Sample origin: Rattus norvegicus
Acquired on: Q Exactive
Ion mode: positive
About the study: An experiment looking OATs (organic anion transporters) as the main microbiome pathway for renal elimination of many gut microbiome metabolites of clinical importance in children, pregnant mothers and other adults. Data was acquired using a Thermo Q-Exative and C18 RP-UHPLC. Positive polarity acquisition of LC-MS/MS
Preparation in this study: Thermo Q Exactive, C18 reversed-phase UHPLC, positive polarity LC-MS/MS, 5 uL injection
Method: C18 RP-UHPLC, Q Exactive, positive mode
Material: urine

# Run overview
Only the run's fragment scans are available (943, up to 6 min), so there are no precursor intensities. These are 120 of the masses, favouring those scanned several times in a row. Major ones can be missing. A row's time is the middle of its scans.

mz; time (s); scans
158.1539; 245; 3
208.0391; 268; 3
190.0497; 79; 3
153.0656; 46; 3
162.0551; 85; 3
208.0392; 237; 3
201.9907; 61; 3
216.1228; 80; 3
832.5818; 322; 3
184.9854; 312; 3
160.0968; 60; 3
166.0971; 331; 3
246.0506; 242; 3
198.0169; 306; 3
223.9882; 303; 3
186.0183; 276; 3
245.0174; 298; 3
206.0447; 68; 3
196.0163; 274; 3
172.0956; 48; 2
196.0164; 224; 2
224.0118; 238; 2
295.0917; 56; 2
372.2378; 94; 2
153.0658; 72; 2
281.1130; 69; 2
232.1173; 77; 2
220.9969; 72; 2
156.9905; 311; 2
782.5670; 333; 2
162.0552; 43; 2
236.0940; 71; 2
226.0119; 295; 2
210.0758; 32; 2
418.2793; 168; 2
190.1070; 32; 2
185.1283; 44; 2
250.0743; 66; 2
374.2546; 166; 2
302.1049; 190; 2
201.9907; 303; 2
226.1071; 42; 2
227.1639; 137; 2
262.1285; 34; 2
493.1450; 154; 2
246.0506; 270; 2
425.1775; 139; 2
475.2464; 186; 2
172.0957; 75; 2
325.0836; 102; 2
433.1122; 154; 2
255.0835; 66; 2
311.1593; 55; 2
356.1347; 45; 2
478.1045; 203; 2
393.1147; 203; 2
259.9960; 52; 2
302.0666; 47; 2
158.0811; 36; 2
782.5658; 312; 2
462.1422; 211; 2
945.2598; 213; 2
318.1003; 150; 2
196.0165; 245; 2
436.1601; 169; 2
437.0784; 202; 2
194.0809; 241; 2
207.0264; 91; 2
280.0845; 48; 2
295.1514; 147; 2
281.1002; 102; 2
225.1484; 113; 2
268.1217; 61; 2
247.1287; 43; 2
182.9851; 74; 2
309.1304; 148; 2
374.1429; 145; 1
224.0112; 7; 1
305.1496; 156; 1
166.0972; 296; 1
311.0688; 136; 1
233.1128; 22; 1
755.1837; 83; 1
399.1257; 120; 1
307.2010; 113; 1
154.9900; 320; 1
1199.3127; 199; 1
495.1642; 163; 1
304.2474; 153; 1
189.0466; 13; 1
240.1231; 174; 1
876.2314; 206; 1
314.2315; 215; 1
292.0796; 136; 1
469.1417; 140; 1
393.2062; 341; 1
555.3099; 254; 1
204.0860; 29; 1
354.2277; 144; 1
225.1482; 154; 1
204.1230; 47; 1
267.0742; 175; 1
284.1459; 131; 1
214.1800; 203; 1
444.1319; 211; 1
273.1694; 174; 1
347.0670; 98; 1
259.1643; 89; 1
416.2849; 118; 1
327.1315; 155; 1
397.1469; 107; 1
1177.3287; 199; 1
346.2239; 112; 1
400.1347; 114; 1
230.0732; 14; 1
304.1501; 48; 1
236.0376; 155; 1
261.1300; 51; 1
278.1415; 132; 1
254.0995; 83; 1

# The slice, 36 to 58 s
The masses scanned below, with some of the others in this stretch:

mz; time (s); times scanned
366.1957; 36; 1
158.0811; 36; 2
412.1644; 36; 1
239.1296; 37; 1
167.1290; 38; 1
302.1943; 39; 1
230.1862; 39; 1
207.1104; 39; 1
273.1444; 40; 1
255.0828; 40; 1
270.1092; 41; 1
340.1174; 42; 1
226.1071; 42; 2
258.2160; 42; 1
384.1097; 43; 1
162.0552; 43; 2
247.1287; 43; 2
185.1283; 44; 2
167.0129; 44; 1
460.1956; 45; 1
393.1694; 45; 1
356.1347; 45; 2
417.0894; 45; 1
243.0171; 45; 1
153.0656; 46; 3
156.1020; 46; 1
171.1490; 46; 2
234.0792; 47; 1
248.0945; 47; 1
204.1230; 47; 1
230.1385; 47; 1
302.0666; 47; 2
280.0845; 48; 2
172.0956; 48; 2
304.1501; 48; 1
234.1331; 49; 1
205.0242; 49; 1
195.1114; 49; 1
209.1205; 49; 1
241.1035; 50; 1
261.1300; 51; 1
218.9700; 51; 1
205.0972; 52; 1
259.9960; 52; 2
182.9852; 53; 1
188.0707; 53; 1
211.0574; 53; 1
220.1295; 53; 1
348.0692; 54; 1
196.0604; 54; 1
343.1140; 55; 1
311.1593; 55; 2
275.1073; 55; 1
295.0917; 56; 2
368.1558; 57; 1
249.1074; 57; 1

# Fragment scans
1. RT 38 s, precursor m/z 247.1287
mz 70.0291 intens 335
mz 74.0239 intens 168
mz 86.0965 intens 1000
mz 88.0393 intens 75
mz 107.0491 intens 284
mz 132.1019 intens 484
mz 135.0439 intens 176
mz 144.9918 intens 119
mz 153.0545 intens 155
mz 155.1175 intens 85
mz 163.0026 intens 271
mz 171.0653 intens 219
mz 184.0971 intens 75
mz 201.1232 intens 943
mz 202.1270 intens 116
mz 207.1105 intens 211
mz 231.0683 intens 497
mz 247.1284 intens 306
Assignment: C10H19N2O5+; most likely C10H18N2O5 as [M+H]+. No structure assigned.
Peaks: m/z 70.0291 C3H4NO+; m/z 74.0239 C2H4NO2+; m/z 86.0965 C5H12N+; m/z 88.0393 C3H6NO2+; m/z 107.0491 C7H7O+; m/z 132.1019 C6H14NO2+; m/z 135.0439 C8H7O2+; m/z 153.0545 C8H9O3+; m/z 155.1175 C8H15N2O+ (loss of C2H4O4); m/z 171.0653 C8H11O4+ (loss of C2H8N2O); m/z 184.0971 C9H14NO3+ (loss of CH5NO2); m/z 201.1232 C9H17N2O3+ (loss of CH2O2); m/z 247.1284 C10H19N2O5+ precursor

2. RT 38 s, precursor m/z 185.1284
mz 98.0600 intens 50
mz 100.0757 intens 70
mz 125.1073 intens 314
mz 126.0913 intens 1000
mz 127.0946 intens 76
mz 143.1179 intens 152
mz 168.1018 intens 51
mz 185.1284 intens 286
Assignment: The ion is C9H17N2O2+.
Peaks: m/z 98.0600 C5H8NO+ (loss of C4H9NO); m/z 100.0757 C5H10NO+ (loss of C4H7NO); m/z 125.1073 C7H13N2+ (loss of C2H4O2); m/z 126.0913 C7H12NO+ (loss of C2H5NO); m/z 143.1179 C7H15N2O+ (loss of C2H2O); m/z 168.1018 C9H14NO2+ (loss of NH3); m/z 185.1284 C9H17N2O2+ precursor

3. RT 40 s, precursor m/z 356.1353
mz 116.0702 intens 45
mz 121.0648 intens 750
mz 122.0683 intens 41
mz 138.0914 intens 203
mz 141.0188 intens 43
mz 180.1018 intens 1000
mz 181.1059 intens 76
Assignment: C16H22NO8+; most likely C16H21NO8 as [M+H]+. No structure assigned. Likely class: Organooxygen compounds.
Chance of each structure for C16H21NO8 [M+H]+: CC(=O)NCCc1ccc(OC2OC(C(=O)O)C(O)C(O)C2O)cc1 (in silico) (0.21); not listed (0.79)
Peaks: m/z 116.0702 C5H10NO2+; m/z 121.0648 C8H9O+; m/z 138.0914 C8H12NO+; m/z 141.0188 C6H5O4+; m/z 180.1018 C10H14NO2+

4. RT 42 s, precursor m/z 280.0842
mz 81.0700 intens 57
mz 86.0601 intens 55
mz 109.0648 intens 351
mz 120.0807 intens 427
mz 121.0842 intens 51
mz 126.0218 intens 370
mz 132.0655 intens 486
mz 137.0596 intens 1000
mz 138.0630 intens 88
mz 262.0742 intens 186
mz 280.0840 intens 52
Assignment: Tentatively the lipid FA 8:2;O2 amide of taurine (C10H17NO6S, [M+H]+).
Peaks: m/z 81.0700 C6H9+; m/z 86.0601 C4H8NO+; m/z 109.0648 C7H9O+; m/z 120.0807 C8H10N+; m/z 126.0218 C2H8NO3S+; m/z 132.0655 C5H10NO3+; m/z 137.0596 C8H9O2+; m/z 262.0742 C10H16NO5S+ (loss of H2O); m/z 280.0840 C10H18NO6S+ precursor

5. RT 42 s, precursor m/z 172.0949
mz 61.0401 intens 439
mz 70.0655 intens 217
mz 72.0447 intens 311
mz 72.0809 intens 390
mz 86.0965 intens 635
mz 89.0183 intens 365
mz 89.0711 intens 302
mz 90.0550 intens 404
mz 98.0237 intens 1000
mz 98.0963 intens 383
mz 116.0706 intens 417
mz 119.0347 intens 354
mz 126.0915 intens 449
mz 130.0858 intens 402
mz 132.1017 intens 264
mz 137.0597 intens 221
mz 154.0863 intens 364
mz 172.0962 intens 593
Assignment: C8H14NO3+; most likely C8H13NO3 as [M+H]+. No structure assigned.
Peaks: m/z 70.0655 C4H8N+; m/z 72.0447 C3H6NO+; m/z 72.0809 C4H10N+; m/z 86.0965 C5H12N+ (loss of C3H2O3); m/z 90.0550 C3H8NO2+ (loss of C5H6O); m/z 98.0237 C4H4NO2+ (loss of C4H10O); m/z 98.0963 C6H12N+ (loss of C2H2O3); m/z 116.0706 C5H10NO2+ (loss of C3H4O); m/z 126.0915 C7H12NO+ (loss of CH2O2); m/z 130.0858 C6H12NO2+ (loss of C2H2O); m/z 137.0597 C8H9O2+ (loss of H2O + NH3); m/z 154.0863 C8H12NO2+ (loss of H2O); m/z 172.0962 C8H14NO3+ precursor

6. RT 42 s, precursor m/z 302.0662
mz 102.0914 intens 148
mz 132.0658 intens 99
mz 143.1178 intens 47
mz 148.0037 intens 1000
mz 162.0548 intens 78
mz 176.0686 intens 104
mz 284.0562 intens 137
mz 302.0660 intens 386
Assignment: Elutes with scan 4, and the two masses fit one molecule, C10H17NO6S, as [M+H]+ there and [M+Na]+ here. That would make the ion C10H17NNaO6S+.
Peaks: m/z 102.0914 C5H12NO+; m/z 132.0658 C5H10NO3+; m/z 162.0548 C9H8NO2+; m/z 176.0686 C8H11NNaO2+; m/z 284.0562 C10H15NNaO5S+ (loss of H2O); m/z 302.0660 C10H17NNaO6S+ precursor

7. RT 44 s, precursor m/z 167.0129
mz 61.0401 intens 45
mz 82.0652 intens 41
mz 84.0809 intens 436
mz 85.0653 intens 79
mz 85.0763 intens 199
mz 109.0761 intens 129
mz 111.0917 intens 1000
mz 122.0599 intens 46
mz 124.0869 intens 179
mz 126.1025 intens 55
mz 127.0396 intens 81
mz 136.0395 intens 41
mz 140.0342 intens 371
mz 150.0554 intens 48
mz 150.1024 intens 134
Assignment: Unknown.

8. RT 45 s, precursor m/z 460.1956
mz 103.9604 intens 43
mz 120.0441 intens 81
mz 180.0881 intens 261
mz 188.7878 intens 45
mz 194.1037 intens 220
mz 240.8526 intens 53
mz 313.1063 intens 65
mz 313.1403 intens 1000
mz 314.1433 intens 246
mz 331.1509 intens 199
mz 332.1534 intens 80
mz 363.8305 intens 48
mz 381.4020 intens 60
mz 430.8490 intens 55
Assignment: [M+H]+ of C20H25N7O6, probably 5-methyltetrahydrofolic acid, CN1c2c(nc(N)[nH]c2=O)NCC1CNc1ccc(C(=O)NC(CCC(=O)O)C(=O)O)cc1. Likely class: Pteridines and derivatives.
Chance of each structure for C20H25N7O6 [M+H]+: 5-methyltetrahydrofolic acid, CN1c2c(nc(N)[nH]c2=O)NCC1CNc1ccc(C(=O)NC(CCC(=O)O)C(=O)O)cc1 (0.88); not listed (0.12)
Peaks: m/z 120.0441 C7H6NO+; m/z 180.0881 C7H10N5O+ from *C1CNc2nc(N)[nH]c(=O)c2N1C; m/z 194.1037 C8H12N5O+ from *CC1CNc2nc(N)[nH]c(=O)c2N1C; m/z 331.1509 C15H19N6O3+

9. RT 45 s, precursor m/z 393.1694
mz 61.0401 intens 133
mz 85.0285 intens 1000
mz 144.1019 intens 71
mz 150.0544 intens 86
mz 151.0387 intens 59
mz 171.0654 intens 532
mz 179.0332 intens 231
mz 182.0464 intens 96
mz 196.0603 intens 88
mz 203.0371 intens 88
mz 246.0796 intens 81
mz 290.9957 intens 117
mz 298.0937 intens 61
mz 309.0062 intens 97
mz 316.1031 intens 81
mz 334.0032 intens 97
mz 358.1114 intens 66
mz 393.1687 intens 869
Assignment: C16H29N2O7S+; most likely C16H28N2O7S as [M+H]+. No structure assigned. This scan alone may not settle the call.
Chance of each structure for C16H28N2O7S [M+H]+: CC(=O)NC(CSC(C)CC(=O)OC(CC(=O)[O-])C[N+](C)(C)C)C(=O)O (in silico) (0.11); CC(=O)NC(CSCC(C)C(=O)OC(CC(=O)[O-])C[N+](C)(C)C)C(=O)O (in silico) (0.03); not listed (0.86)
Peaks: m/z 85.0285 C4H5O2+; m/z 144.1019 C7H14NO2+; m/z 150.0544 C8H8NO2+; m/z 151.0387 C8H7O3+; m/z 171.0654 C8H11O4+; m/z 179.0332 C9H7O4+; m/z 196.0603 C9H10NO4+; m/z 203.0371 C8H11O4S+; m/z 246.0796 C10H16NO4S+; m/z 393.1687 C16H29N2O7S+ precursor

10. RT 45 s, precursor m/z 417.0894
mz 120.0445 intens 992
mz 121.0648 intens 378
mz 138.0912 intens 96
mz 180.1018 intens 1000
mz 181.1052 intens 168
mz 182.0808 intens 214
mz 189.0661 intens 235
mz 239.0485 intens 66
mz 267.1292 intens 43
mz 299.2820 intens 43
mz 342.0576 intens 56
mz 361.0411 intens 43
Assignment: Tentative formulas, best first: C23H17N2O4S+, score 0.51; C15H21N4O6S2+, score 0.20. The first would be C23H16N2O4S as [M+H]+. If C23H17N2O4S+: assigned product ions: 342.0576 C21H12NO2S+, 189.0661 C10H9N2O2+, 121.0648 C8H9O+, 120.0445 C7H6NO+.

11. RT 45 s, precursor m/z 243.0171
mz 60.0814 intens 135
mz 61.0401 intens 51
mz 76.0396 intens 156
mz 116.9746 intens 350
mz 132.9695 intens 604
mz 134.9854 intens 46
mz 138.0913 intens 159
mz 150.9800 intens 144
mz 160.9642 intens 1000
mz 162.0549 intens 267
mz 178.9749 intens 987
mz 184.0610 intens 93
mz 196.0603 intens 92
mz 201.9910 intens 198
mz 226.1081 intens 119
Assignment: Likely inorganic or metal-containing ion.

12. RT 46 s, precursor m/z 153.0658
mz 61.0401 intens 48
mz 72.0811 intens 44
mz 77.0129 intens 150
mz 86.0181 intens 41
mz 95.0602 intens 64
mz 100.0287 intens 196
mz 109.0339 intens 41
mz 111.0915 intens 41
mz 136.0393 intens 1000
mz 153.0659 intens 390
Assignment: C7H9N2O2+; most likely C7H8N2O2 as [M+H]+. No structure assigned.
Chance of each structure for C7H8N2O2 [M+H]+: N1-Methyl-4-pyridone-3-carboxamide, Cn1ccc(=O)c(C(N)=O)c1 (0.39); not listed (0.61)
Peaks: m/z 77.0129 C4HN2+ (loss of C3H8O2); m/z 95.0602 C5H7N2+ (loss of C2H2O2); m/z 136.0393 C7H6NO2+ (loss of NH3); m/z 153.0659 C7H9N2O2+ precursor

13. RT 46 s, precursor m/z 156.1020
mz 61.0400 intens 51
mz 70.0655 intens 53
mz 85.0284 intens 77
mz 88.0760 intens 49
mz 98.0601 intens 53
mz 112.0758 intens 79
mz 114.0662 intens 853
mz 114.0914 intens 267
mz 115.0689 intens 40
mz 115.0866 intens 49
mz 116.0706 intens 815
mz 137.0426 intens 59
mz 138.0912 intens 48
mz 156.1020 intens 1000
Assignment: Best ion formula, uncertain: C8H14NO2+.
Peaks: m/z 70.0655 C4H8N+ (loss of C4H6O2); m/z 85.0284 C4H5O2+ (loss of C4H9N); m/z 88.0760 C4H10NO+ (loss of C4H4O); m/z 98.0601 C5H8NO+ (loss of C3H6O); m/z 112.0758 C6H10NO+ (loss of C2H4O); m/z 114.0914 C6H12NO+ (loss of C2H2O); m/z 116.0706 C5H10NO2+ (loss of C3H4); m/z 138.0912 C8H12NO+ (loss of H2O); m/z 156.1020 C8H14NO2+ precursor

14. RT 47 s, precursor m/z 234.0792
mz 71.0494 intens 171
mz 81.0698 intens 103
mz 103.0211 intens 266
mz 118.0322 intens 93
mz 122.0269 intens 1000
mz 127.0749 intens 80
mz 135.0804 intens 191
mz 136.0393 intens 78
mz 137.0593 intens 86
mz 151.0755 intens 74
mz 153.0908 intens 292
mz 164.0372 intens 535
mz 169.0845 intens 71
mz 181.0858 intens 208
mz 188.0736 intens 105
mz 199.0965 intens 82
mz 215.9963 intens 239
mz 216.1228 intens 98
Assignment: C9H16NO4S+; most likely C9H15NO4S as [M+H]+. No structure assigned. Likely class: Carboxylic acids and derivatives.
Chance of each structure for C9H15NO4S [M+H]+: 2-acetamido-3-(3-oxobutylsulfanyl)propanoic acid, CC(=O)CCSCC(NC(C)=O)C(=O)O (0.11); CCCC(=O)SCC(NC(C)=O)C(=O)O (in silico) (0.05); 2-acetamido-3-(2-methylpropanoylsulfanyl)propanoic acid, CC(=O)NC(CSC(=O)C(C)C)C(=O)O (0.04); not listed (0.80)
Peaks: m/z 71.0494 C4H7O+; m/z 81.0698 C6H9+; m/z 103.0211 C4H7OS+; m/z 118.0322 C4H8NOS+; m/z 122.0269 C3H8NO2S+; m/z 127.0749 C7H11O2+; m/z 135.0804 C9H11O+; m/z 136.0393 C7H6NO2+; m/z 137.0593 C8H9O2+; m/z 151.0755 C9H11O2+; m/z 153.0908 C9H13O2+ (loss of H3NO2S); m/z 164.0372 C5H10NO3S+ (loss of C4H6O); m/z 188.0736 C8H14NO2S+ (loss of CH2O2)

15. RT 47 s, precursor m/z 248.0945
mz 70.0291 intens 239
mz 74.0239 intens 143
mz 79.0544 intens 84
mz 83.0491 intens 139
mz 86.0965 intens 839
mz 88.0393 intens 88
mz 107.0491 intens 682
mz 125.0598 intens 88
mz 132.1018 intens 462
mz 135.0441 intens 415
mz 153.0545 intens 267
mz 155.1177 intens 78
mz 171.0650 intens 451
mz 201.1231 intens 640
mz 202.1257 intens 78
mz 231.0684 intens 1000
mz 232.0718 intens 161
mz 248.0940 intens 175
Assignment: The ion is C10H18NO4S+.
Peaks: m/z 79.0544 C6H7+; m/z 83.0491 C5H7O+; m/z 107.0491 C7H7O+; m/z 125.0598 C7H9O2+; m/z 135.0441 C8H7O2+; m/z 153.0545 C8H9O3+; m/z 171.0650 C8H11O4+ (loss of C2H7NS); m/z 231.0684 C10H15O4S+ (loss of NH3); m/z 248.0940 C10H18NO4S+ precursor

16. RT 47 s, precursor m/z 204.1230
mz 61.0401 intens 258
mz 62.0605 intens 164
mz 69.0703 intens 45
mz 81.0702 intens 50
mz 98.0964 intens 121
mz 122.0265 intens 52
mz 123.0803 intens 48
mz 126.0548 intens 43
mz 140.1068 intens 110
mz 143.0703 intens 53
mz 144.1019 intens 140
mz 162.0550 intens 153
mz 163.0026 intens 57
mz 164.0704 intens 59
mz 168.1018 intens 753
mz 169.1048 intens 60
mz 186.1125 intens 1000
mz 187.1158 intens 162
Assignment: The ion is C9H18NO4+.
Peaks: m/z 62.0605 C2H8NO+; m/z 69.0703 C5H9+; m/z 81.0702 C6H9+; m/z 98.0964 C6H12N+; m/z 123.0803 C8H11O+; m/z 126.0548 C6H8NO2+; m/z 140.1068 C8H14NO+ (loss of CH2O2 + H2O); m/z 143.0703 C7H11O3+ (loss of C2H7NO); m/z 144.1019 C7H14NO2+ (loss of C2H4O2); m/z 168.1018 C9H14NO2+ (loss of 2 H2O); m/z 186.1125 C9H16NO3+ (loss of H2O)

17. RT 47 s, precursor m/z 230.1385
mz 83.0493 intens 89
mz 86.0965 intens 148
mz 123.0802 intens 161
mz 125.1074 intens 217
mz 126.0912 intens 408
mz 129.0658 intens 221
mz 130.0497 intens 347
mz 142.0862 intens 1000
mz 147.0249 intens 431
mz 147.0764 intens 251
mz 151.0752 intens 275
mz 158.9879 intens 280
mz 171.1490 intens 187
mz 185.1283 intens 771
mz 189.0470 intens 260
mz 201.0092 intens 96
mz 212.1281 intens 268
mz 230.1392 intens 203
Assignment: The ion is C11H20NO4+.

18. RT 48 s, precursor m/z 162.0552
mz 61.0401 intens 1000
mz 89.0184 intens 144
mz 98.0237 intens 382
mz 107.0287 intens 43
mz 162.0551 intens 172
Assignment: Best ion formula, uncertain: C9H8NO2+. Another ion of the same compound would help confirm this. Much of the strong signal is not assigned to this ion.

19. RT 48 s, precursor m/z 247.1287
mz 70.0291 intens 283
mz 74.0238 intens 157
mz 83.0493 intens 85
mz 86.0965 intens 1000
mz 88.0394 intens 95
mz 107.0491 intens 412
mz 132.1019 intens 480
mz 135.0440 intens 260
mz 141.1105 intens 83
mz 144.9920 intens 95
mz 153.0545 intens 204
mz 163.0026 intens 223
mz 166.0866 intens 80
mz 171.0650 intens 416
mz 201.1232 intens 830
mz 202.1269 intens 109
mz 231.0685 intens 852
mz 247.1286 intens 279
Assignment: C10H19N2O5+; most likely C10H18N2O5 as [M+H]+. No structure assigned.
Peaks: m/z 70.0291 C3H4NO+; m/z 74.0238 C2H4NO2+; m/z 83.0493 C5H7O+; m/z 86.0965 C5H12N+; m/z 88.0394 C3H6NO2+; m/z 107.0491 C7H7O+; m/z 132.1019 C6H14NO2+; m/z 135.0440 C8H7O2+; m/z 153.0545 C8H9O3+; m/z 166.0866 C9H12NO2+; m/z 171.0650 C8H11O4+ (loss of C2H8N2O); m/z 201.1232 C9H17N2O3+ (loss of CH2O2); m/z 247.1286 C10H19N2O5+ precursor

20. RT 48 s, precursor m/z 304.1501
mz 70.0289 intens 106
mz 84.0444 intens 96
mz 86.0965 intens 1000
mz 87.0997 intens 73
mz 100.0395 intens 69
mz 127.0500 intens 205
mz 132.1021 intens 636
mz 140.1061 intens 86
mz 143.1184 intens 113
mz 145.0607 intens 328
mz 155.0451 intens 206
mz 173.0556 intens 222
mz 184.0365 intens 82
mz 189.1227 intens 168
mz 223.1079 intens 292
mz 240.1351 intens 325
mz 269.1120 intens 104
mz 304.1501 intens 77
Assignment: C12H22N3O6+; most likely C12H21N3O6 as [M+H]+. No structure assigned. Likely class: Polypeptides.
Chance of each structure for C12H21N3O6 [M+H]+: Asp-Gly-Leu, CC(C)CC(NC(=O)CNC(=O)C(N)CC(=O)O)C(=O)O (0.16); Asp-Gly-Ile, CCC(C)C(NC(=O)CNC(=O)C(N)CC(=O)O)C(=O)O (0.09); not listed (0.75)
Peaks: m/z 70.0289 C3H4NO+; m/z 84.0444 C4H6NO+; m/z 86.0965 C5H12N+; m/z 100.0395 C4H6NO2+; m/z 127.0500 C5H7N2O2+; m/z 132.1021 C6H14NO2+; m/z 140.1061 C8H14NO+; m/z 143.1184 C7H15N2O+; m/z 145.0607 C5H9N2O3+; m/z 155.0451 C6H7N2O3+; m/z 173.0556 C6H9N2O4+; m/z 189.1227 C8H17N2O3+; m/z 223.1079 C11H15N2O3+; m/z 240.1351 C11H18N3O3+ (loss of CH2O2 + H2O); m/z 269.1120 C12H17N2O5+ (loss of H2O + NH3); m/z 304.1501 C12H22N3O6+ precursor

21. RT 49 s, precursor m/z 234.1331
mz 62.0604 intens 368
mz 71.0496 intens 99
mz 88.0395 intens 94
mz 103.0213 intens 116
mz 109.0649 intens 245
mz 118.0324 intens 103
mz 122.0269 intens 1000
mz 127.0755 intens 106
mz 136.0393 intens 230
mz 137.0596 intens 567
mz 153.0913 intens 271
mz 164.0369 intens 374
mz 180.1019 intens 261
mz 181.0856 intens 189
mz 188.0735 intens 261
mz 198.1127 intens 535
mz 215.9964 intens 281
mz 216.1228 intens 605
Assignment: C10H20NO5+; most likely C10H19NO5 as [M+H]+. No structure assigned.
Peaks: m/z 62.0604 C2H8NO+; m/z 71.0496 C4H7O+; m/z 88.0395 C3H6NO2+; m/z 109.0649 C7H9O+; m/z 127.0755 C7H11O2+; m/z 136.0393 C7H6NO2+; m/z 137.0596 C8H9O2+; m/z 153.0913 C9H13O2+; m/z 180.1019 C10H14NO2+ (loss of 3 H2O); m/z 181.0856 C10H13O3+ (loss of 2 H2O + NH3); m/z 198.1127 C10H16NO3+ (loss of 2 H2O); m/z 216.1228 C10H18NO4+ (loss of H2O)

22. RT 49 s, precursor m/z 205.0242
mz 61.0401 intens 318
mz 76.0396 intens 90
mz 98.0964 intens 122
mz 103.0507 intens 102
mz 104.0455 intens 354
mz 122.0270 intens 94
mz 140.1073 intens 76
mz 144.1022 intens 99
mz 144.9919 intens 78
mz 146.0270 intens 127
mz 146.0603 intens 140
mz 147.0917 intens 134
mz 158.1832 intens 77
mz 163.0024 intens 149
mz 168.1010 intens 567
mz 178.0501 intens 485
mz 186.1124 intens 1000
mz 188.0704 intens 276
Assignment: Not annotated.

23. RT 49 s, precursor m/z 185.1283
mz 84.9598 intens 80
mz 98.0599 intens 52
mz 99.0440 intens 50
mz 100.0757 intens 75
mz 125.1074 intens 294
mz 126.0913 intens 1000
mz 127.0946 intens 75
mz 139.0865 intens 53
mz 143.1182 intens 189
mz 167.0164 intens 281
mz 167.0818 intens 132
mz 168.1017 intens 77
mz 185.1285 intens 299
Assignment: [M+H]+ of C9H16N2O2, probably N-[3-(2-oxopyrrolidin-1-yl)propyl]acetamide, CC(=O)NCCCN1CCCC1=O.
Chance of each structure for C9H16N2O2 [M+H]+: N-[3-(2-oxopyrrolidin-1-yl)propyl]acetamide, CC(=O)NCCCN1CCCC1=O (0.73); not listed (0.27)
Peaks: m/z 98.0599 C5H8NO+ (loss of C4H9NO); m/z 99.0440 C5H7O2+ (loss of C4H10N2); m/z 100.0757 C5H10NO+ (loss of C4H7NO); m/z 125.1074 C7H13N2+ (loss of C2H4O2); m/z 126.0913 C7H12NO+ from *CCCN1CCCC1=O; m/z 139.0865 C7H11N2O+ (loss of C2H6O); m/z 143.1182 C7H15N2O+ (loss of C2H2O); m/z 168.1017 C9H14NO2+ (loss of NH3); m/z 185.1285 C9H17N2O2+ precursor

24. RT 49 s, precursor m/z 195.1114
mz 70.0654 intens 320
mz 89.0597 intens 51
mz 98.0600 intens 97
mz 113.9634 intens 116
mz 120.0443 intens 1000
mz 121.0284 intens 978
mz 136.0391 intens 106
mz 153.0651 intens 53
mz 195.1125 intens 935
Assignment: C10H15N2O2+; most likely C10H14N2O2 as [M+H]+. No structure assigned.
Chance of each structure for C10H14N2O2 [M+H]+: N-(3-aminopropyl)-4-hydroxybenzamide, NCCCNC(=O)c1ccc(O)cc1 (0.09); 4-amino-N-(3-hydroxypropyl)benzamide, Nc1ccc(C(=O)NCCCO)cc1 (0.04); not listed (0.87)
Peaks: m/z 70.0654 C4H8N+; m/z 98.0600 C5H8NO+ (loss of C5H7NO); m/z 120.0443 C7H6NO+ (loss of C3H9NO); m/z 121.0284 C7H5O2+ (loss of C3H10N2); m/z 136.0391 C7H6NO2+ (loss of C3H9N); m/z 153.0651 C7H9N2O2+ (loss of C3H6); m/z 195.1125 C10H15N2O2+ precursor

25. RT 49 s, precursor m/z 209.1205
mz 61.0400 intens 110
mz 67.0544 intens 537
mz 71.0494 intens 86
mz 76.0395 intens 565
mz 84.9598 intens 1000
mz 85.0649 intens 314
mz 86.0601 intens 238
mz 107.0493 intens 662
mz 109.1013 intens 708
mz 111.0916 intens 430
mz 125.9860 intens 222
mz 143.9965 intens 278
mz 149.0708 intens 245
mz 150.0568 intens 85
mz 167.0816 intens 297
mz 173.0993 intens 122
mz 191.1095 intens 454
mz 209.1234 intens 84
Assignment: Neutral losses: H2O to 191.1095, 2 H2O to 173.0993.

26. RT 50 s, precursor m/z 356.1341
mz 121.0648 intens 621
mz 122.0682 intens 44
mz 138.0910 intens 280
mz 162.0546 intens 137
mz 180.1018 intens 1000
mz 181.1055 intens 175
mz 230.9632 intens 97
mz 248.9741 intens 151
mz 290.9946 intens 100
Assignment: C16H22NO8+; most likely C16H21NO8 as [M+H]+. No structure assigned. Likely class: Organooxygen compounds.
Chance of each structure for C16H21NO8 [M+H]+: CC(=O)NCCc1ccc(OC2OC(C(=O)O)C(O)C(O)C2O)cc1 (in silico) (0.21); not listed (0.79)
Peaks: m/z 121.0648 C8H9O+; m/z 138.0910 C8H12NO+; m/z 162.0546 C9H8NO2+; m/z 180.1018 C10H14NO2+

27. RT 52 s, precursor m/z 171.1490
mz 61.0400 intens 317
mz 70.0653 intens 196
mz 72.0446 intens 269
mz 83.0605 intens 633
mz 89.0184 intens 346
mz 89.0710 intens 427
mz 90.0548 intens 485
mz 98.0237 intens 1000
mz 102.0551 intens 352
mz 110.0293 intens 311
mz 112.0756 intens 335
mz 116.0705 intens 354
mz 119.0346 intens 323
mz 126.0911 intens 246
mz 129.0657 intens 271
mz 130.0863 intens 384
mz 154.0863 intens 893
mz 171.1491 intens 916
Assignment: Best ion formula, uncertain: C9H19N2O+. The call may need more than this one scan. Much of the strong signal is not assigned to this ion.

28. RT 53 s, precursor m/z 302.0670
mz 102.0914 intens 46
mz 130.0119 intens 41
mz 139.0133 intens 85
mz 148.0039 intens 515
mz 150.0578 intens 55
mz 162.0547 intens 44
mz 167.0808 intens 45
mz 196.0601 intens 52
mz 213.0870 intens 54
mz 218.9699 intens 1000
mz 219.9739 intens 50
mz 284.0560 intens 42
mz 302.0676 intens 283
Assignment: Appears at about the same time as scan 4, and the two masses fit one molecule, C10H17NO6S, as [M+H]+ there and [M+Na]+ here. That would make the ion C10H17NNaO6S+.

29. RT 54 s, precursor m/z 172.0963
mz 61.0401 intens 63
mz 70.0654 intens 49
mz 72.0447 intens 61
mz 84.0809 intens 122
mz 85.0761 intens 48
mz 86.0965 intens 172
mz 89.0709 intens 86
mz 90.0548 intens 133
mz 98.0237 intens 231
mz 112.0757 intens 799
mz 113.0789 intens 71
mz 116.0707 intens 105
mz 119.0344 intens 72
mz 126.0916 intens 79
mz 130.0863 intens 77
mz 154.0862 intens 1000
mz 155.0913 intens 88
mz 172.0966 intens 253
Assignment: C8H14NO3+; most likely C8H13NO3 as [M+H]+. No structure assigned.
Peaks: m/z 70.0654 C4H8N+; m/z 72.0447 C3H6NO+; m/z 84.0809 C5H10N+ (loss of C3H4O3); m/z 86.0965 C5H12N+ (loss of C3H2O3); m/z 90.0548 C3H8NO2+ (loss of C5H6O); m/z 98.0237 C4H4NO2+ (loss of C4H10O); m/z 112.0757 C6H10NO+ (loss of C2H4O2); m/z 116.0707 C5H10NO2+ (loss of C3H4O); m/z 126.0916 C7H12NO+ (loss of CH2O2); m/z 130.0863 C6H12NO2+ (loss of C2H2O); m/z 154.0862 C8H12NO2+ (loss of H2O); m/z 172.0966 C8H14NO3+ precursor

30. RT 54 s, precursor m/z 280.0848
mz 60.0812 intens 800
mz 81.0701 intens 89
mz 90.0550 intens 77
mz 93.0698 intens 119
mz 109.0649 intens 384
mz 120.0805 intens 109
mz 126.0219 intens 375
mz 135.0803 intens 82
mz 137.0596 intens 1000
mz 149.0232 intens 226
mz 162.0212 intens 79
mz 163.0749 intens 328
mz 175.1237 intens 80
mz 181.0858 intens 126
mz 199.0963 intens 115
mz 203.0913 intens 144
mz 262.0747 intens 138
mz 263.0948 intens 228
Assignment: Best ion formula, uncertain: C10H18NO6S+.
Peaks: m/z 60.0812 C3H10N+; m/z 81.0701 C6H9+; m/z 90.0550 C3H8NO2+; m/z 93.0698 C7H9+; m/z 109.0649 C7H9O+; m/z 120.0805 C8H10N+; m/z 126.0219 C2H8NO3S+; m/z 135.0803 C9H11O+; m/z 137.0596 C8H9O2+; m/z 149.0232 C8H5O3+; m/z 162.0212 C5H8NO3S+; m/z 181.0858 C10H13O3+; m/z 199.0963 C10H15O4+ (loss of H3NO2S); m/z 203.0913 C9H15O5+ (loss of CH3NOS); m/z 262.0747 C10H16NO5S+ (loss of H2O)

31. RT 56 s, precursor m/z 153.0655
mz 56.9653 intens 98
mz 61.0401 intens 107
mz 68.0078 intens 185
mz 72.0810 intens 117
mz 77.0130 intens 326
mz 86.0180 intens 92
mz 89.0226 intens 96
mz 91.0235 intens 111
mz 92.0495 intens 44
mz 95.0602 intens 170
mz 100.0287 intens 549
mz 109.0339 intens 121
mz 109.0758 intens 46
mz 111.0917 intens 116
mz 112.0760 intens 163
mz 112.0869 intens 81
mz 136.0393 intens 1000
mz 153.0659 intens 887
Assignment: C7H9N2O2+; most likely C7H8N2O2 as [M+H]+. No structure assigned.
Chance of each structure for C7H8N2O2 [M+H]+: N1-Methyl-4-pyridone-3-carboxamide, Cn1ccc(=O)c(C(N)=O)c1 (0.06); 4-Hydrazinobenzoic acid, NNc1ccc(C(=O)O)cc1 (0.04); 3,4-Diaminobenzoic acid, Nc1ccc(C(=O)O)cc1N (0.03); not listed (0.87)
Peaks: m/z 77.0130 C4HN2+ (loss of C3H8O2); m/z 92.0495 C6H6N+ (loss of CH3NO2); m/z 95.0602 C5H7N2+ (loss of C2H2O2); m/z 109.0758 C6H9N2+ (loss of CO2); m/z 136.0393 C7H6NO2+ (loss of NH3); m/z 153.0659 C7H9N2O2+ precursor

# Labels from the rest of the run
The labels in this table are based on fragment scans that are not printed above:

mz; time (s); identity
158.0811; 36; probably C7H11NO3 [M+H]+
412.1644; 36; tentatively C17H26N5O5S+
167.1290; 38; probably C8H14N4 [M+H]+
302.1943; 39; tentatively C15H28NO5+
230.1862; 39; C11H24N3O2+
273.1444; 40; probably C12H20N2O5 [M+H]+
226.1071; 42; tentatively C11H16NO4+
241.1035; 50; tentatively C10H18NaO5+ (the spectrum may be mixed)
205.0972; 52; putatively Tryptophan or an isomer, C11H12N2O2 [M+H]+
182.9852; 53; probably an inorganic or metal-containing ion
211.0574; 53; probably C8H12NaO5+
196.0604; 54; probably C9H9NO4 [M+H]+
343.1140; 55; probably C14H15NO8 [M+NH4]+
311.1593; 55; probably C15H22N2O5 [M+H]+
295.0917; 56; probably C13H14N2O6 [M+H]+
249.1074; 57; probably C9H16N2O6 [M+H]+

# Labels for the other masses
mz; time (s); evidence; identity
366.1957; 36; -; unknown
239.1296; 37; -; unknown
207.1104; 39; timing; probably [M+Na]+ of the molecule that gives 185.1283 (likely N-[3-(2-oxopyrrolidin-1-yl)propyl]acetamide)
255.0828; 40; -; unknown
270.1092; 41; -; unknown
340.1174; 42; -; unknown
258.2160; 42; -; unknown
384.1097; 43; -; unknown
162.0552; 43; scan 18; tentatively C9H8NO2+ (the spectrum may be mixed)
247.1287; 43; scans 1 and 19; probably C10H18N2O5 [M+H]+
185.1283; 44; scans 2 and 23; likely N-[3-(2-oxopyrrolidin-1-yl)propyl]acetamide, C9H16N2O2 [M+H]+
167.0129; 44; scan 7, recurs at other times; unknown (perhaps background, or a peak's tail)
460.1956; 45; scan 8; likely 5-methyltetrahydrofolic acid, C20H25N7O6 [M+H]+
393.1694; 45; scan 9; probably C16H28N2O7S [M+H]+
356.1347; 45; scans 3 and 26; probably C16H21NO8 [M+H]+
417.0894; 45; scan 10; unknown
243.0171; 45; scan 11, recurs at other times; probably an inorganic or metal-containing ion (perhaps background, or a peak's tail)
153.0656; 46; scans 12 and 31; probably C7H8N2O2 [M+H]+
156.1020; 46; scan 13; tentatively C8H14NO2+
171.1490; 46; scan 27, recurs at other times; tentatively C9H19N2O+ (the spectrum may be mixed) (perhaps background, or a peak's tail)
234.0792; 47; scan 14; probably C9H15NO4S [M+H]+
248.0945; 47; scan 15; C10H18NO4S+
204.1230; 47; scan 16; C9H18NO4+
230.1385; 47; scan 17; probably C11H20NO4+
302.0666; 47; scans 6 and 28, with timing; probably [M+Na]+ of the molecule that gives 280.0845 (tentatively FA 8:2;O2 amide of taurine)
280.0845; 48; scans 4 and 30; tentatively FA 8:2;O2 amide of taurine, C10H17NO6S [M+H]+
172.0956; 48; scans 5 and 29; probably C8H13NO3 [M+H]+
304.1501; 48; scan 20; probably C12H21N3O6 [M+H]+
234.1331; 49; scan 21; probably C10H19NO5 [M+H]+
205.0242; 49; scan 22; unknown
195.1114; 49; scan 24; probably C10H14N2O2 [M+H]+
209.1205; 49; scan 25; unknown
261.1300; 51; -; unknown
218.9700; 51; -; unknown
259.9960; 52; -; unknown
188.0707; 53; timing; probably [M+H-NH3]+ of the molecule that gives 205.0972 (putatively Tryptophan or an isomer)
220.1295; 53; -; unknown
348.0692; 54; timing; probably [M+Na]+ of the molecule that gives 343.1140 (C14H15NO8)
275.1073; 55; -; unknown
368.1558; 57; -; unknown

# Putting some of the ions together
- At 44 s, 2 masses probably come from one molecule, likely N-[3-(2-oxopyrrolidin-1-yl)propyl]acetamide (C9H16N2O2): 185.1283 [M+H]+ and 207.1104 [M+Na]+.
- At 48 s, 2 masses probably come from one molecule, tentatively FA 8:2;O2 amide of taurine (C10H17NO6S): 280.0845 [M+H]+ and 302.0666 [M+Na]+.
- At 52 s, 2 masses probably come from one molecule, putatively Tryptophan or an isomer (C11H12N2O2): 205.0972 [M+H]+ and 188.0707 [M+H-NH3]+.
- At 55 s, 2 masses probably come from one molecule, C14H15NO8: 343.1140 [M+NH4]+ and 348.0692 [M+Na]+.